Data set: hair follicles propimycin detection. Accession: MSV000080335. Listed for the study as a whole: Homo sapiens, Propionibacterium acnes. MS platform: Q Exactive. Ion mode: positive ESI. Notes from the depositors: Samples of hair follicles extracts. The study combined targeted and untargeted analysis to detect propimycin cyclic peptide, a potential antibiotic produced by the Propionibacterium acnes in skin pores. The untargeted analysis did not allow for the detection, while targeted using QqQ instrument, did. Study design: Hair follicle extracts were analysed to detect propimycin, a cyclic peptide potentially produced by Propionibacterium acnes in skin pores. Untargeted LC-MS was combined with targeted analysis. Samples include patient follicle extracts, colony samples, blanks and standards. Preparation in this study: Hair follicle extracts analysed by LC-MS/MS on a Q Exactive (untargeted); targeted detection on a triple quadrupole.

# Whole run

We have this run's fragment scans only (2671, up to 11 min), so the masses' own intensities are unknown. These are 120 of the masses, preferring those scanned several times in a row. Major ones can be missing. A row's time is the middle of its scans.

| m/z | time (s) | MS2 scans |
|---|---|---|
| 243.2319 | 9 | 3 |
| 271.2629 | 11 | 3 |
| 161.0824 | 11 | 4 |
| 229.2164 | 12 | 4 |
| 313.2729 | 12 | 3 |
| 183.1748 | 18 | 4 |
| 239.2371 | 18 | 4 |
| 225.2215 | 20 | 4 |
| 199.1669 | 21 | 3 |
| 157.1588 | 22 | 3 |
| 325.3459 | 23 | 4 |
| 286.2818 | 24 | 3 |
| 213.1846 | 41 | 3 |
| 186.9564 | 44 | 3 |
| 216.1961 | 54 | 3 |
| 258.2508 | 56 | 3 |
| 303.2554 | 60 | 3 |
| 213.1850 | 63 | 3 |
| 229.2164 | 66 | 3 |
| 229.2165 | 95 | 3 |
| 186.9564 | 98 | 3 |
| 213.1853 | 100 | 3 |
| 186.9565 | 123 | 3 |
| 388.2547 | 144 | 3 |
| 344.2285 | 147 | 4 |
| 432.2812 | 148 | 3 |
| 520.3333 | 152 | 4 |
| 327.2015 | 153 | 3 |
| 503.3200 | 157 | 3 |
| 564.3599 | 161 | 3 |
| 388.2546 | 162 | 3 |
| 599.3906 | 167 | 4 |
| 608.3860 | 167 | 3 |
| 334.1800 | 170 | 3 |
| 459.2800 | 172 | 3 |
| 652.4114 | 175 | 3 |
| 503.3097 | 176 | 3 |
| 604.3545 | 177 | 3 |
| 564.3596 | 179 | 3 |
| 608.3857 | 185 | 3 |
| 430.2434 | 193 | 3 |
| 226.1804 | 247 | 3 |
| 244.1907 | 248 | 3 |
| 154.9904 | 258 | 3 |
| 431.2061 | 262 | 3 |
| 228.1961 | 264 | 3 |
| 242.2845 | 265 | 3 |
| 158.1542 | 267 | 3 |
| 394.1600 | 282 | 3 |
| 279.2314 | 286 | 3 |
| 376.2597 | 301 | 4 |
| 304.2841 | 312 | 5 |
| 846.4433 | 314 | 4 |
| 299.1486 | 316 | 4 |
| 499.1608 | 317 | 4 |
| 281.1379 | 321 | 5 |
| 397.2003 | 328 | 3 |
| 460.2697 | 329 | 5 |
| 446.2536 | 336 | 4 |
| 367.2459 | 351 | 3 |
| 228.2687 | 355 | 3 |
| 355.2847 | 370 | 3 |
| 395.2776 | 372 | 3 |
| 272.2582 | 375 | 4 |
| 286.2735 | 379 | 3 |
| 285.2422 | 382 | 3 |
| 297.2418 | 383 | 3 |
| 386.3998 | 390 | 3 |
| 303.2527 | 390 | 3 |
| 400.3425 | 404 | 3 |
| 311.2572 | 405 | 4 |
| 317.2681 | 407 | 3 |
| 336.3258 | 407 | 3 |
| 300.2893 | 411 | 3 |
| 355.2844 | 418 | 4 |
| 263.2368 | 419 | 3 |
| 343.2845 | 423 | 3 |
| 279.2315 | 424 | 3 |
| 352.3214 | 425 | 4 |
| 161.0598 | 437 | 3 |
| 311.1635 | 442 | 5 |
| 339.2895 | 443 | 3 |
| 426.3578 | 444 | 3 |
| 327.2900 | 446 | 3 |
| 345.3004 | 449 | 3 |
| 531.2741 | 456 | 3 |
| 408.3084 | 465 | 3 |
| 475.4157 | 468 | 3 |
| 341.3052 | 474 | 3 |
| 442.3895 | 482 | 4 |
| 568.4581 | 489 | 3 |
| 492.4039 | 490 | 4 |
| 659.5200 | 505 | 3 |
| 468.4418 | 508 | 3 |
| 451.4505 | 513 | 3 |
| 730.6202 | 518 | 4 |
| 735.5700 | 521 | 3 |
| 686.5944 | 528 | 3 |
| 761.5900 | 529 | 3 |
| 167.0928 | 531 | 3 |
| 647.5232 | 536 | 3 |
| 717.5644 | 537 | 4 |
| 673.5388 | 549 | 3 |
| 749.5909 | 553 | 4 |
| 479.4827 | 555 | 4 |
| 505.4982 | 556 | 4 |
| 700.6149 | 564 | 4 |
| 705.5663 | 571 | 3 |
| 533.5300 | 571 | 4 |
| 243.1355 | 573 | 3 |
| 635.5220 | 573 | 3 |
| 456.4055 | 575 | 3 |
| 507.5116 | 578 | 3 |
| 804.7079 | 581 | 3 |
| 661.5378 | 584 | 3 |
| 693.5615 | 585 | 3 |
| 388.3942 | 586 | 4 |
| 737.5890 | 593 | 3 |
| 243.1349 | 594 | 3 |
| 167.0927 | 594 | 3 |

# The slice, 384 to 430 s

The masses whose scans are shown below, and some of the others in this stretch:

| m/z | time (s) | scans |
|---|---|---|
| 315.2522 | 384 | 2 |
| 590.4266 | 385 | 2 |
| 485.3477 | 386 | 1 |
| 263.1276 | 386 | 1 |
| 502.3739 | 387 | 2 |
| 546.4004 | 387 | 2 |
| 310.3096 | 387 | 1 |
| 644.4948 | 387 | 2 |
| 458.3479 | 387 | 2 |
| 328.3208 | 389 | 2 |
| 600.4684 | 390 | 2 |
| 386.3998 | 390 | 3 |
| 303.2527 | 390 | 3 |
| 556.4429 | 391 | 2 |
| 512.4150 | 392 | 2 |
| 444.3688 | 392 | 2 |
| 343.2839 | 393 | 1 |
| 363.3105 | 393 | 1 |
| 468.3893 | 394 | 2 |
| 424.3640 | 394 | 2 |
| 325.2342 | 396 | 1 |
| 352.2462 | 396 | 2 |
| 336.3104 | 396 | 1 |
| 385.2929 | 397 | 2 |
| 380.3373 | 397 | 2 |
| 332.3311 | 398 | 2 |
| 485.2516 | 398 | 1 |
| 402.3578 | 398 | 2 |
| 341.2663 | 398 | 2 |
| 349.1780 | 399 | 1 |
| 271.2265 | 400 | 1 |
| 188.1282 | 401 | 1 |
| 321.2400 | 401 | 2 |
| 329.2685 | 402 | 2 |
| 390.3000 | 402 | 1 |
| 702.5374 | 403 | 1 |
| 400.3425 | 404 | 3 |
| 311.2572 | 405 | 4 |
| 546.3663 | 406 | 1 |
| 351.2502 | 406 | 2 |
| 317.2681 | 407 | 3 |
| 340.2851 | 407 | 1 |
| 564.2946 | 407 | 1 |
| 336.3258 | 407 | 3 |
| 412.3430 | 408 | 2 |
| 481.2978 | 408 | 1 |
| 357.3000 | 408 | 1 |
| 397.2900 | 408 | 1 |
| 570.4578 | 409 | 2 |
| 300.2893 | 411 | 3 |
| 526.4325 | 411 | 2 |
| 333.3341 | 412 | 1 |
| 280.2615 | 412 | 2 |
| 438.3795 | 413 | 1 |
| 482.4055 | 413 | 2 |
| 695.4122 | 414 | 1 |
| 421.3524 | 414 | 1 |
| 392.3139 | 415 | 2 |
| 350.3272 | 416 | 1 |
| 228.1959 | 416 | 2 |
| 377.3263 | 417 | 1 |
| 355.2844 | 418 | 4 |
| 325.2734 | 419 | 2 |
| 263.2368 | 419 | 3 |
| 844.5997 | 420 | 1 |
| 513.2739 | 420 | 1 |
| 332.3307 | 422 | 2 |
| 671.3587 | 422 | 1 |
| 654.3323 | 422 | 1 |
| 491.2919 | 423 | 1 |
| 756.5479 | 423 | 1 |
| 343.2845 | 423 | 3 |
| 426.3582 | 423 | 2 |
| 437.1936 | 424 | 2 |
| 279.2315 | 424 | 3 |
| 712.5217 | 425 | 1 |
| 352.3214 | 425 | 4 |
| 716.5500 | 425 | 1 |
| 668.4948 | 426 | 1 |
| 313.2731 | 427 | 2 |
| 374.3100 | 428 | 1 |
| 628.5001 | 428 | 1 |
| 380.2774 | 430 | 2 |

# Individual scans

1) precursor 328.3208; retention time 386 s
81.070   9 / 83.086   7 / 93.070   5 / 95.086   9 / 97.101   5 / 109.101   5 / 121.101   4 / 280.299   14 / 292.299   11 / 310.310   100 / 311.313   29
C20H42NO2+; most likely C20H41NO2 as [M+H]+. No structure assigned. Confidence 0.97. Class: Organooxygen compounds.

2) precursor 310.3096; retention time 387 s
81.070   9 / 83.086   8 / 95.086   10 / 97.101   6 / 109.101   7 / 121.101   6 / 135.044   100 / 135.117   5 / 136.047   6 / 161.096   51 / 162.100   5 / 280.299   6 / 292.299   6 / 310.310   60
Tentative composition C20H40NO+.

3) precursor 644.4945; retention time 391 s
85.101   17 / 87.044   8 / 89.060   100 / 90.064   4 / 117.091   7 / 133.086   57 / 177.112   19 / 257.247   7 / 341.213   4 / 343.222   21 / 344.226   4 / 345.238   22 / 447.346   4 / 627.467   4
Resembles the [M+NH4]+ spectrum of Polidocanol (CCCCCCCCCCCCOCCOCCOCCOCCOCCOCCOCCOCCOCCO, m/z 600.4681); the precursor differs by +C2H4O. 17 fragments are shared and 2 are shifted. So [M+NH4]+ of C32H66O11. The formula is firmer than the structure.

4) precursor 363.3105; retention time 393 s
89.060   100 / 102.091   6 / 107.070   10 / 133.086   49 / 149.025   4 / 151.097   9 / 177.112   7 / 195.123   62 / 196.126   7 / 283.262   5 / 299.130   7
Fragments: 195.123 C8H19O5+, 107.070 C4H11O3+. C20H43O5+; most likely C20H42O5 as [M+H]+. No structure assigned. Confidence 0.96. Class: Organooxygen compounds.

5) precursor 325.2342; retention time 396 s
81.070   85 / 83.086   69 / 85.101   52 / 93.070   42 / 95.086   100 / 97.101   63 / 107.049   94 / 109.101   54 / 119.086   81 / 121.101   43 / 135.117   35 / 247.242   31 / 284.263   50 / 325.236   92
Tentatively the lipid MG 14:0 (C17H34O4, [M+Na]+). Another ion of the same compound would help confirm this. Confidence 0.68.

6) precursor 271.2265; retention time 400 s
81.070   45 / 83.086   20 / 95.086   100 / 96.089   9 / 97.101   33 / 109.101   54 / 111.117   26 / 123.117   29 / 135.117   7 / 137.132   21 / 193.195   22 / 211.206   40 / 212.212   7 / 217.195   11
Assigned product ions: 109.101 C8H13+, 95.086 C7H11+, 81.070 C6H9+. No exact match. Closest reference: 2,4-dihydroxyheptadecyl acetate, CCCCCCCCCCCCCC(O)CC(O)COC(C)=O ([M+H-H2O]+ 313.2737), shifted by -42.0470 (-C3H6). (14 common, 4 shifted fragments) Ion formula C16H31O3+. The scaffold is a hypothesis.

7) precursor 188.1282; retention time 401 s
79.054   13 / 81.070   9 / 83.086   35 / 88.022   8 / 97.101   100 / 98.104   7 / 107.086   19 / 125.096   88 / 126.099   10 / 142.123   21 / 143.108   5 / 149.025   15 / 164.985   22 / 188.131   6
Losses from the precursor: CH2O2 to 142.123. C9H18NO3+; most likely C9H17NO3 as [M+H]+. No structure assigned. Confidence 0.89.

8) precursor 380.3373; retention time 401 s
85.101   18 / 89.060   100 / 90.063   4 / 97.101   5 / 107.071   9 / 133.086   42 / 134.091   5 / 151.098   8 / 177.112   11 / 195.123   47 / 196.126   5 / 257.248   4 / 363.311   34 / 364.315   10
Appears at about the same time as scan 4, and the two masses fit one molecule, C20H42O5, as [M+H]+ there and [M+NH4]+ here. Losses from the precursor: NH3 to 363.311. Likely 3,6,9,12-Tetraoxatetracosan-1-ol, CCCCCCCCCCCCOCCOCCOCCOCCO or a close isomer (C20H42O5, [M+NH4]+). Confidence 0.71. Class: Organooxygen compounds.

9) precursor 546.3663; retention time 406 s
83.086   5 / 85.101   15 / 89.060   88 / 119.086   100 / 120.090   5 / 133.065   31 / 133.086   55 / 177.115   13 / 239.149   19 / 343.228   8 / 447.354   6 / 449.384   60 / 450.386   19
Assigned product ions: 449.384 C25H53O6+, 119.086 C9H11+, 89.060 C4H9O2+. C25H56NO9S+; most likely C25H52O9S as [M+NH4]+. No structure assigned. Confidence 0.88. Class: Organic sulfuric acids and derivatives.
Ranked candidates for C25H52O9S [M+NH4]+:
CCCCCCCCCCCCCCCOCCOCCOCCOCCOCCOS(=O)(=O)O, p=47%
not listed, p=53%

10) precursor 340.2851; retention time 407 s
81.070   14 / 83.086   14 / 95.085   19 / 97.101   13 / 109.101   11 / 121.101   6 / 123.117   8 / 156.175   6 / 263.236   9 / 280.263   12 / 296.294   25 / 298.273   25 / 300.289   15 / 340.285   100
Peaks explained: 298.273 C18H36NO2+, 296.294 C19H38NO+, 95.085 C7H11+, 81.070 C6H9+. The ion is C20H38NO3+. Confidence 0.99.

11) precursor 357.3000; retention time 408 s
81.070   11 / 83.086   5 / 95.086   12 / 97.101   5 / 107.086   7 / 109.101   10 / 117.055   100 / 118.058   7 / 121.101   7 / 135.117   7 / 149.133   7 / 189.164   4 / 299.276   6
Tentative composition C21H41O4+.

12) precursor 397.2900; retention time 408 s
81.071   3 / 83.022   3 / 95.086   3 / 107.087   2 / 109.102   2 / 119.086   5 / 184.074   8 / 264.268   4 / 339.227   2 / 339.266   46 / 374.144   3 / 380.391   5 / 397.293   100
Fragments with one fitting formula: 119.086 C9H11+, 95.086 C7H11+, 81.071 C6H9+. No formula scored well. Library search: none.

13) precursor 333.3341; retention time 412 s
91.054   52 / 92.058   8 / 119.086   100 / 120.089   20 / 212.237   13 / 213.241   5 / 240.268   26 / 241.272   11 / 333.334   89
[M]+ of C23H42N; a weak lead is dodecyl-[(4-ethylphenyl)methyl]-dimethylazanium, CCCCCCCCCCCC[N+](C)(C)Cc1ccc(CC)cc1 or something close to it. Confidence 0.66. Class: Benzene and substituted derivatives. What was isolated is the M+1 isotope of that ion.

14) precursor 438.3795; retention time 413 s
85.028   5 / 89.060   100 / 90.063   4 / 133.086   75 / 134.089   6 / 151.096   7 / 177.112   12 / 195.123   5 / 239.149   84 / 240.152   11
Fragment formulas: 239.149 C10H23O6+, 195.123 C8H19O5+, 151.096 C6H15O4+, 85.028 C4H5O2+. C23H52NO6+; most likely C23H48O6 as [M+NH4]+. No structure assigned. Confidence 0.90. Class: Organooxygen compounds.
Ranked candidates for C23H48O6 [M+NH4]+:
2-[2-[2-[2-(2-tridecoxyethoxy)ethoxy]ethoxy]ethoxy]ethanol, CCCCCCCCCCCCCOCCOCCOCCOCCOCCO, p=13%
CCCCCCCCCCCC(C)OCCOCCOCCOCCOCCO (in silico), p=8%
CCCCCCCC(CCCCC)OCCOCCOCCOCCOCCO, p=3%
not listed, p=76%

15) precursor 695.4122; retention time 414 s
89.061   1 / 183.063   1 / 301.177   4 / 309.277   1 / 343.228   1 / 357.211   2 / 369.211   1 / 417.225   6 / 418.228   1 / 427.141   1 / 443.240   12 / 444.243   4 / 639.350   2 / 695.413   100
C39H60NaO9+; most likely C39H60O9 as [M+Na]+. No structure assigned. Confidence 0.93. Class: Benzene and substituted derivatives.

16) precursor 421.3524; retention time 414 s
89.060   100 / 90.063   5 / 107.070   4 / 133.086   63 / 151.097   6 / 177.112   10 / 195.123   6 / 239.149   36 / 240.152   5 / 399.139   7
Elutes with scan 14, and the two masses fit one molecule, C23H48O6, as [M+NH4]+ there and [M+H]+ here. That would make the ion C23H49O6+.
Ranked candidates for C23H48O6 [M+H]+:
2-[2-[2-[2-(2-tridecoxyethoxy)ethoxy]ethoxy]ethoxy]ethanol, CCCCCCCCCCCCCOCCOCCOCCOCCOCCO, p=46%
CC(C)CC(C)CC(C)CC(C)COCCOCCOCCOCCOCCO, p=4%
CC(C)CC(C)CCCC(C)CCOCCOCCOCCOCCOCCO, p=3%
not listed, p=47%

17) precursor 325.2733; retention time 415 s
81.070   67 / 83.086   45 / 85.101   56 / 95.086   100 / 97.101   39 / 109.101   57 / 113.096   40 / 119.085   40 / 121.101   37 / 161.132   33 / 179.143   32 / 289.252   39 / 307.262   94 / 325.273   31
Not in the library, but it fragments like FA 20:2 offset by +15.9949 = +O. 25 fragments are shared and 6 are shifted. That gives C20H36O3 ([M+H]+). The scaffold is a hypothesis.

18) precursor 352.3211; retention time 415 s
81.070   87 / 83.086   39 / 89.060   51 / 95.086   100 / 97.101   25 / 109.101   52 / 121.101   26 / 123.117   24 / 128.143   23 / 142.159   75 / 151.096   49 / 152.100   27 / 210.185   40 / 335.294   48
The ion is C22H42NO2+. Confidence 0.93.

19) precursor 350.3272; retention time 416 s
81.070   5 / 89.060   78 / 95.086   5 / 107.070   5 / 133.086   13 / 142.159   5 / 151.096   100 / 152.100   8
[M+NH4]+ of C19H40O4; a weak lead is 2-[2-(2-tridecoxyethoxy)ethoxy]ethanol, CCCCCCCCCCCCCOCCOCCOCCO or something close to it. Confidence 0.57. Class: Organooxygen compounds.

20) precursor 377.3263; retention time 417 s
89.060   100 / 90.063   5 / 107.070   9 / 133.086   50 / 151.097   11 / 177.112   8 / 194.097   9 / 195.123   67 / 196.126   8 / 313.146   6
[M+H]+ of C21H44O5; a weak lead is 2-[2-[2-(2-tridecoxyethoxy)ethoxy]ethoxy]ethanol, CCCCCCCCCCCCCOCCOCCOCCOCCO or something close to it. Confidence 0.59. Class: Organooxygen compounds.

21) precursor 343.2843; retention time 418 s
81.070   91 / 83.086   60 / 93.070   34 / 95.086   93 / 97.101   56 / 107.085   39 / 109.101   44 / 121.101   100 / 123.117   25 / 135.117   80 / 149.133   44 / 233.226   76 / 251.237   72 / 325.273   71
Assigned product ions: 233.226 C17H29+, 95.086 C7H11+, 81.070 C6H9+. Lipid MG 17:1 (C20H38O4, [M+H]+); chains and positions are not fixed. Confidence 0.96.

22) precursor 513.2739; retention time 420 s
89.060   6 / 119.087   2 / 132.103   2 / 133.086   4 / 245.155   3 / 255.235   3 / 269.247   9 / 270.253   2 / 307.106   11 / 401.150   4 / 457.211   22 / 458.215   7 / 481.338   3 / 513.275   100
Losses from the precursor: C4H8 to 457.211. Tentative composition C28H43NaO5P+. Another ion of the same compound would help confirm this. Confidence 0.84.

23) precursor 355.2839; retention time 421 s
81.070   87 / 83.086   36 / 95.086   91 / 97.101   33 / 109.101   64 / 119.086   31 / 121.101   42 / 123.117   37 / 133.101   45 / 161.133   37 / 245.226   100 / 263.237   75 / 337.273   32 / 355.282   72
Comes out with scan 19, and the two masses fit one molecule, C19H40O4, as [M+NH4]+ there and [M+Na]+ here. Going by this scan only: Losses from the precursor: H2O to 337.273. Assigned ions: 245.226 C18H29+, 95.086 C7H11+. C21H39O4+; most likely C21H38O4 as [M+H]+. No structure assigned. Confidence 0.95.

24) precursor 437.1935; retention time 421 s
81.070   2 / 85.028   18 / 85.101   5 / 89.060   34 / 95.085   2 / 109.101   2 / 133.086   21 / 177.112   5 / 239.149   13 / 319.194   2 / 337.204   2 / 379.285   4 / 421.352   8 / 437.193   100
Tentative composition C24H30NaO6+. Another ion of the same compound would help confirm this. Confidence 0.89.

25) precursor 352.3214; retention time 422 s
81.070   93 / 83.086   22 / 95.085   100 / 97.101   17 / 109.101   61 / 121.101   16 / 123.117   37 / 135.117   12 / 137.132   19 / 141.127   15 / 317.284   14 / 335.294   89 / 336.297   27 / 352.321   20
Losses from the precursor: NH3 to 335.294, H2O + NH3 to 317.284. Fragments: 335.294 C22H39O2+, 137.132 C10H17+, 109.101 C8H13+, 95.085 C7H11+, 83.086 C6H11+, 81.070 C6H9+. Tentatively the lipid FA 22:3 (C22H38O2, [M+NH4]+). Confidence 0.55.

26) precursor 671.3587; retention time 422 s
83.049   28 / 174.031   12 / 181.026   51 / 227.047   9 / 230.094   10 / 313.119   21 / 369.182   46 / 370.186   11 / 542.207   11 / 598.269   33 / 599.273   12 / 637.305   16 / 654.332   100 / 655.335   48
Losses from the precursor: NH3 to 654.332. Tentative formulas, best first: C27H56N2NaO15+ 0.09. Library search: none.

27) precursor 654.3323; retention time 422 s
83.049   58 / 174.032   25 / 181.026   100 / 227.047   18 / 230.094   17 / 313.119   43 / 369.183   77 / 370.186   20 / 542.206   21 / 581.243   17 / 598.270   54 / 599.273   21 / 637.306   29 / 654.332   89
Losses from the precursor: NH3 to 637.306, C4H8 to 598.270. Tentative composition C33H54NO8P2+. Confidence 0.52.

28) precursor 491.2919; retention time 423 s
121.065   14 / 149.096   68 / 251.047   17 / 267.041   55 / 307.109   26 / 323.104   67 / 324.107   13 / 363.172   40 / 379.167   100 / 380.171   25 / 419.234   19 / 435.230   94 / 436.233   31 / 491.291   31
Losses from the precursor: C4H8 to 435.230. C28H44O5P+; most likely C28H43O5P as [M+H]+. No structure assigned. Confidence 0.75.

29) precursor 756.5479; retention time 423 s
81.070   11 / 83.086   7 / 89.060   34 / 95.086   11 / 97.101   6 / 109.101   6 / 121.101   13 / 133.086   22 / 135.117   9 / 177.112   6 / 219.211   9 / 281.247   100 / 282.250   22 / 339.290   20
C38H78NO13+; most likely C38H74O13 as [M+NH4]+. No structure assigned. Confidence 0.91.
Ranked candidates for C38H74O13 [M+NH4]+:
CCCCCCC=CCCCCCCCC(=O)OCCOCCOCCOCCOCCOCCOCCOCCOCCOCCOCCO (in silico), p=10%
CCCCCCC(O)CC=CCCCCCCCC(=O)OCCOCCOCCOCCOCCOCCOCCOCCOCCOCCO (in silico), p=3%
not listed, p=87%

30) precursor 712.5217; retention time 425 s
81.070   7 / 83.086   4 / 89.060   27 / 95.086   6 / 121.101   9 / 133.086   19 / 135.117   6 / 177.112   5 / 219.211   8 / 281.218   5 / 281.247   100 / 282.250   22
Fragment formulas: 281.247 C18H33O2+, 89.060 C4H9O2+. C36H74NO12+; most likely C36H70O12 as [M+NH4]+. No structure assigned. Confidence 0.93. Class: Fatty Acyls.
Ranked candidates for C36H70O12 [M+NH4]+:
CCCCCCC(O)CC=CCCCCCCCC(=O)OCCOCCOCCOCCOCCOCCOCCOCCOCCO (in silico), p=7%
CCCCCCC=CCCCCCCCC(=O)OCCOCCOCCOCCOCCOCCOCCOCCOCCOCCO (in silico), p=3%
not listed, p=90%

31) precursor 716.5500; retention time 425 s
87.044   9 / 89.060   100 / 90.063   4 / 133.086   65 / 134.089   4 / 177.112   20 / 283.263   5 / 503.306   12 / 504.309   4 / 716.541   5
Fragment formulas: 133.086 C6H13O3+, 89.060 C4H9O2+. C36H78NO12+; most likely C36H74O12 as [M+NH4]+. No structure assigned. Confidence 0.76. Class: Organooxygen compounds.
Ranked candidates for C36H74O12 [M+NH4]+:
CCCCCCCCCCCCCCOCCOCCOCCOCCOCCOCCOCCOCCOCCOCCOCCO, p=46%
not listed, p=54%

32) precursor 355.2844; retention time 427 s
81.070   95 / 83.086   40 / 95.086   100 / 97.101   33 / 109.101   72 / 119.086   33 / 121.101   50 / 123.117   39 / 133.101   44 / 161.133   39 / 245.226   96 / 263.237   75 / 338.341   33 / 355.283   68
Comes out with scan 19, and together they fit one molecule, C19H40O4, as [M+NH4]+ there and [M+Na]+ here. Without that clue: Fragment formulas: 263.237 C18H31O+, 245.226 C18H29+, 95.086 C7H11+, 81.070 C6H9+. C21H39O4+; most likely C21H38O4 as [M+H]+. No structure assigned. Confidence 0.95.

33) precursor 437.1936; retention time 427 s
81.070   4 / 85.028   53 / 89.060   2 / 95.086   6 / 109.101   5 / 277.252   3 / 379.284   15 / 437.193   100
Tentative composition C24H30NaO6+. Another ion of the same compound would help confirm this. Confidence 0.74.

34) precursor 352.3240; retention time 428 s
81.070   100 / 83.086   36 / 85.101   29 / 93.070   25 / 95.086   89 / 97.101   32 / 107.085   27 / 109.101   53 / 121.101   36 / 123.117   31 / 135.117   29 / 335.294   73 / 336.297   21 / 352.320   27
Assigned ions: 335.294 C22H39O2+, 109.101 C8H13+, 97.101 C7H13+, 95.086 C7H11+, 83.086 C6H11+, 81.070 C6H9+. Tentatively the lipid FA 22:3 (C22H38O2, [M+NH4]+). Confidence 0.53.

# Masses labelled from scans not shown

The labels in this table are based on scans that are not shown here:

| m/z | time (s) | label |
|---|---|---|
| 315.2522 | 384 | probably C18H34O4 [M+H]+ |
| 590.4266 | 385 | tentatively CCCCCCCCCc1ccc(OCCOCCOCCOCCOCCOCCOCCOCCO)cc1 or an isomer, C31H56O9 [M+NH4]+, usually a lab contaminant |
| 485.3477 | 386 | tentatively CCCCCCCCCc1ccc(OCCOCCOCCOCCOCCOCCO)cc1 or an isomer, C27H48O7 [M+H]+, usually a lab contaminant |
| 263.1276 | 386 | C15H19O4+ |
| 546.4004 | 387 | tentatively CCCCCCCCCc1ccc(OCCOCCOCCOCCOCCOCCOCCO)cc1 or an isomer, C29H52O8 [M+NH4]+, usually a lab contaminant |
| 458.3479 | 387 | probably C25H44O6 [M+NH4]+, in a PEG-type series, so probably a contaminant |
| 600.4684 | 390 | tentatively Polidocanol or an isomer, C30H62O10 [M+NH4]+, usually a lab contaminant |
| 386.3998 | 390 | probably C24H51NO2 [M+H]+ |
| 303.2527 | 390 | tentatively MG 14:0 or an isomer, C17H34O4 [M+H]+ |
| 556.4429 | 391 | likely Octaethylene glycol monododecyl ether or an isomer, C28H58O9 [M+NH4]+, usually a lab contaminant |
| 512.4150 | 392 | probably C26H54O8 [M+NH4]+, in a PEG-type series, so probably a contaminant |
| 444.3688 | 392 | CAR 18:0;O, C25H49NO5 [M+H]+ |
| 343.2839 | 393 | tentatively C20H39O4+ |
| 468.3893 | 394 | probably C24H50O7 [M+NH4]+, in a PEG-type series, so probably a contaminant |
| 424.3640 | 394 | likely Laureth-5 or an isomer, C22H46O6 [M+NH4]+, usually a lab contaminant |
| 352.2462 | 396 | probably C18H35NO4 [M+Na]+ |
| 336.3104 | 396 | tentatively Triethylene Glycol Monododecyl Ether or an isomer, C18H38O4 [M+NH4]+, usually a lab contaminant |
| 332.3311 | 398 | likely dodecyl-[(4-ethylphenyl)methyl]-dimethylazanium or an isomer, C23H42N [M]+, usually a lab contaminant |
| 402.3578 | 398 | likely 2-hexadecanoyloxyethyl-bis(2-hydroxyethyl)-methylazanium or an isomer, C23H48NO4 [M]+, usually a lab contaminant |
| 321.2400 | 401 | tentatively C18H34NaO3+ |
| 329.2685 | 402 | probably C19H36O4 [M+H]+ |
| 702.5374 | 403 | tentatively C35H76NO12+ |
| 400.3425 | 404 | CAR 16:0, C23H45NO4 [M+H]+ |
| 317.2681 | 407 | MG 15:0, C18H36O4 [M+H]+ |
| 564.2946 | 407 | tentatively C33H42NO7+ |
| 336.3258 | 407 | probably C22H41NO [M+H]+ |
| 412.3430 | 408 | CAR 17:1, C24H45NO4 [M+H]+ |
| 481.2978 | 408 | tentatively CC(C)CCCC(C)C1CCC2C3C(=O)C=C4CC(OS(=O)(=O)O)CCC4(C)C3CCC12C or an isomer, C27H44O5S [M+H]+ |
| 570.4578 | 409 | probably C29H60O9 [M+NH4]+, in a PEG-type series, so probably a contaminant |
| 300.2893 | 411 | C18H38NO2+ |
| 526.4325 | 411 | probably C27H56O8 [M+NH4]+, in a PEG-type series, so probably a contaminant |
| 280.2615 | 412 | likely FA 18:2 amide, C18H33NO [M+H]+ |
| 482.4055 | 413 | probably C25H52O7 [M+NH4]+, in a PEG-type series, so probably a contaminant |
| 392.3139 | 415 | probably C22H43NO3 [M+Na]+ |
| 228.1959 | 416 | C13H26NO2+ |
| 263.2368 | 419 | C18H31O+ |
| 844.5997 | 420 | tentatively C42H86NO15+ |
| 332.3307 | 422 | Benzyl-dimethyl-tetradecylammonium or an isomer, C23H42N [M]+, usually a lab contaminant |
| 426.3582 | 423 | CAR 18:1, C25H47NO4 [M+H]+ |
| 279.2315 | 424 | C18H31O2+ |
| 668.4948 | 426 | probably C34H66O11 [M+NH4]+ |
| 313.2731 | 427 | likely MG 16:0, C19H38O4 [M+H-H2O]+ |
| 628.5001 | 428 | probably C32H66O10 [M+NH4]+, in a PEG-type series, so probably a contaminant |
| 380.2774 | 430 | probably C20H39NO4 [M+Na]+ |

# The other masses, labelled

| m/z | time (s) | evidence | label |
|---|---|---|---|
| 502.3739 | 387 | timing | probably [M+NH4]+ of the molecule that gives 485.3477 (tentatively CCCCCCCCCc1ccc(OCCOCCOCCOCCOCCOCCO)cc1 or an isomer), usually a lab contaminant |
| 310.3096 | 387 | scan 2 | tentatively C20H40NO+ |
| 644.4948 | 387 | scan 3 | probably C32H66O11 [M+NH4]+, in a PEG-type series, so probably a contaminant |
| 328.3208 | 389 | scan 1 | probably C20H41NO2 [M+H]+ |
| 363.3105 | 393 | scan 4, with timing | probably [M+H]+ of the molecule that gives 380.3373 (likely 3,6,9,12-Tetraoxatetracosan-1-ol or an isomer), usually a lab contaminant |
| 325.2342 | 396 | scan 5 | tentatively MG 14:0, C17H34O4 [M+Na]+ |
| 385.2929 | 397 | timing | probably [M+Na]+ of the molecule that gives 380.3373 (likely 3,6,9,12-Tetraoxatetracosan-1-ol or an isomer), usually a lab contaminant |
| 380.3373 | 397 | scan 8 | likely 3,6,9,12-Tetraoxatetracosan-1-ol or an isomer, C20H42O5 [M+NH4]+, usually a lab contaminant |
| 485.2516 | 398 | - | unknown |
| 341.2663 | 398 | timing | probably [M+Na]+ of the molecule that gives 336.3104 (tentatively Triethylene Glycol Monododecyl Ether or an isomer), usually a lab contaminant |
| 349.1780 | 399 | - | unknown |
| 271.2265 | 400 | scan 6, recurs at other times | C16H31O3+ (perhaps background, or a peak's tail) |
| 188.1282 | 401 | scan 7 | probably C9H17NO3 [M+H]+ |
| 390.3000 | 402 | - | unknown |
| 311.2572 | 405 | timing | probably [M+H-H2O]+ of the molecule that gives 329.2685 (C19H36O4) |
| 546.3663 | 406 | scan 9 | probably C25H52O9S [M+NH4]+ |
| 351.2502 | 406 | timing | probably [M+Na]+ of the molecule that gives 329.2685 (C19H36O4) |
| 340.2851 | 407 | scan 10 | C20H38NO3+ |
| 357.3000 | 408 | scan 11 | tentatively C21H41O4+ |
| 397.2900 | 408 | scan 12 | unknown |
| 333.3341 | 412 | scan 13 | perhaps an isotope peak of C23H42N+ |
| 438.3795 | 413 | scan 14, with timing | probably [M+NH4]+ of the molecule that gives 421.3524 (C23H48O6) |
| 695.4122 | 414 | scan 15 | probably C39H60O9 [M+Na]+ |
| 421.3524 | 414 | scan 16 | probably C23H48O6 [M+H]+ |
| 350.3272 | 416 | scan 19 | tentatively 2-[2-(2-tridecoxyethoxy)ethoxy]ethanol or an isomer, C19H40O4 [M+NH4]+, usually a lab contaminant |
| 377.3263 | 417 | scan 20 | tentatively 2-[2-[2-(2-tridecoxyethoxy)ethoxy]ethoxy]ethanol or an isomer, C21H44O5 [M+H]+, usually a lab contaminant |
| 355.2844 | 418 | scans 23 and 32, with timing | probably C21H38O4 [M+H]+, though it may just be [M+Na]+ of the molecule that gives 350.3272 (tentatively 2-[2-(2-tridecoxyethoxy)ethoxy]ethanol or an isomer), usually a lab contaminant |
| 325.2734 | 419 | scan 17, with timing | probably [M+H-H2O]+ of the molecule that gives 343.2845 (MG 17:1) |
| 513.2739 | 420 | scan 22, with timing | probably [M+Na]+ of the molecule that gives 491.2919 (C28H43O5P) |
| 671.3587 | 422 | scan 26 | unknown |
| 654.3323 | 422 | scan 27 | tentatively C33H54NO8P2+ |
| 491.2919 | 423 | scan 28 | probably C28H43O5P [M+H]+ |
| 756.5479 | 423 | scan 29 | probably C38H74O13 [M+NH4]+ |
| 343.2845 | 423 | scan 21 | MG 17:1, C20H38O4 [M+H]+ |
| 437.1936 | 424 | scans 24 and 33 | tentatively C24H30NaO6+ |
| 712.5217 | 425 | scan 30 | probably C36H70O12 [M+NH4]+ |
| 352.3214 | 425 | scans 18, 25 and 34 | tentatively FA 22:3, C22H38O2 [M+NH4]+ |
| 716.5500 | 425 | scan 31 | probably C36H74O12 [M+NH4]+ |
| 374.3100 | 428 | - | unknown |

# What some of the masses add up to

- At 386 s, 2 masses probably come from one molecule, tentatively CCCCCCCCCc1ccc(OCCOCCOCCOCCOCCOCCO)cc1 or an isomer (C27H48O7), usually a lab contaminant: 485.3477 [M+H]+ and 502.3739 [M+NH4]+.
- At 396 s, 2 masses probably come from one molecule, tentatively Triethylene Glycol Monododecyl Ether or an isomer (C18H38O4), usually a lab contaminant: 336.3104 [M+NH4]+ and 341.2663 [M+Na]+.
- At 397 s, 3 masses probably come from one molecule, likely 3,6,9,12-Tetraoxatetracosan-1-ol or an isomer (C20H42O5), usually a lab contaminant: 380.3373 [M+NH4]+, 363.3105 [M+H]+ and 385.2929 [M+Na]+.
- At 402 s, 3 masses probably come from one molecule, C19H36O4: 329.2685 [M+H]+, 351.2502 [M+Na]+ and 311.2572 [M+H-H2O]+.
- At 414 s, 2 masses probably come from one molecule, C23H48O6: 421.3524 [M+H]+ and 438.3795 [M+NH4]+.
- At 423 s, 2 masses probably come from one molecule, C28H43O5P: 491.2919 [M+H]+ and 513.2739 [M+Na]+.
- At 423 s, 2 masses probably come from one molecule, MG 17:1 (C20H38O4): 343.2845 [M+H]+ and 325.2734 [M+H-H2O]+.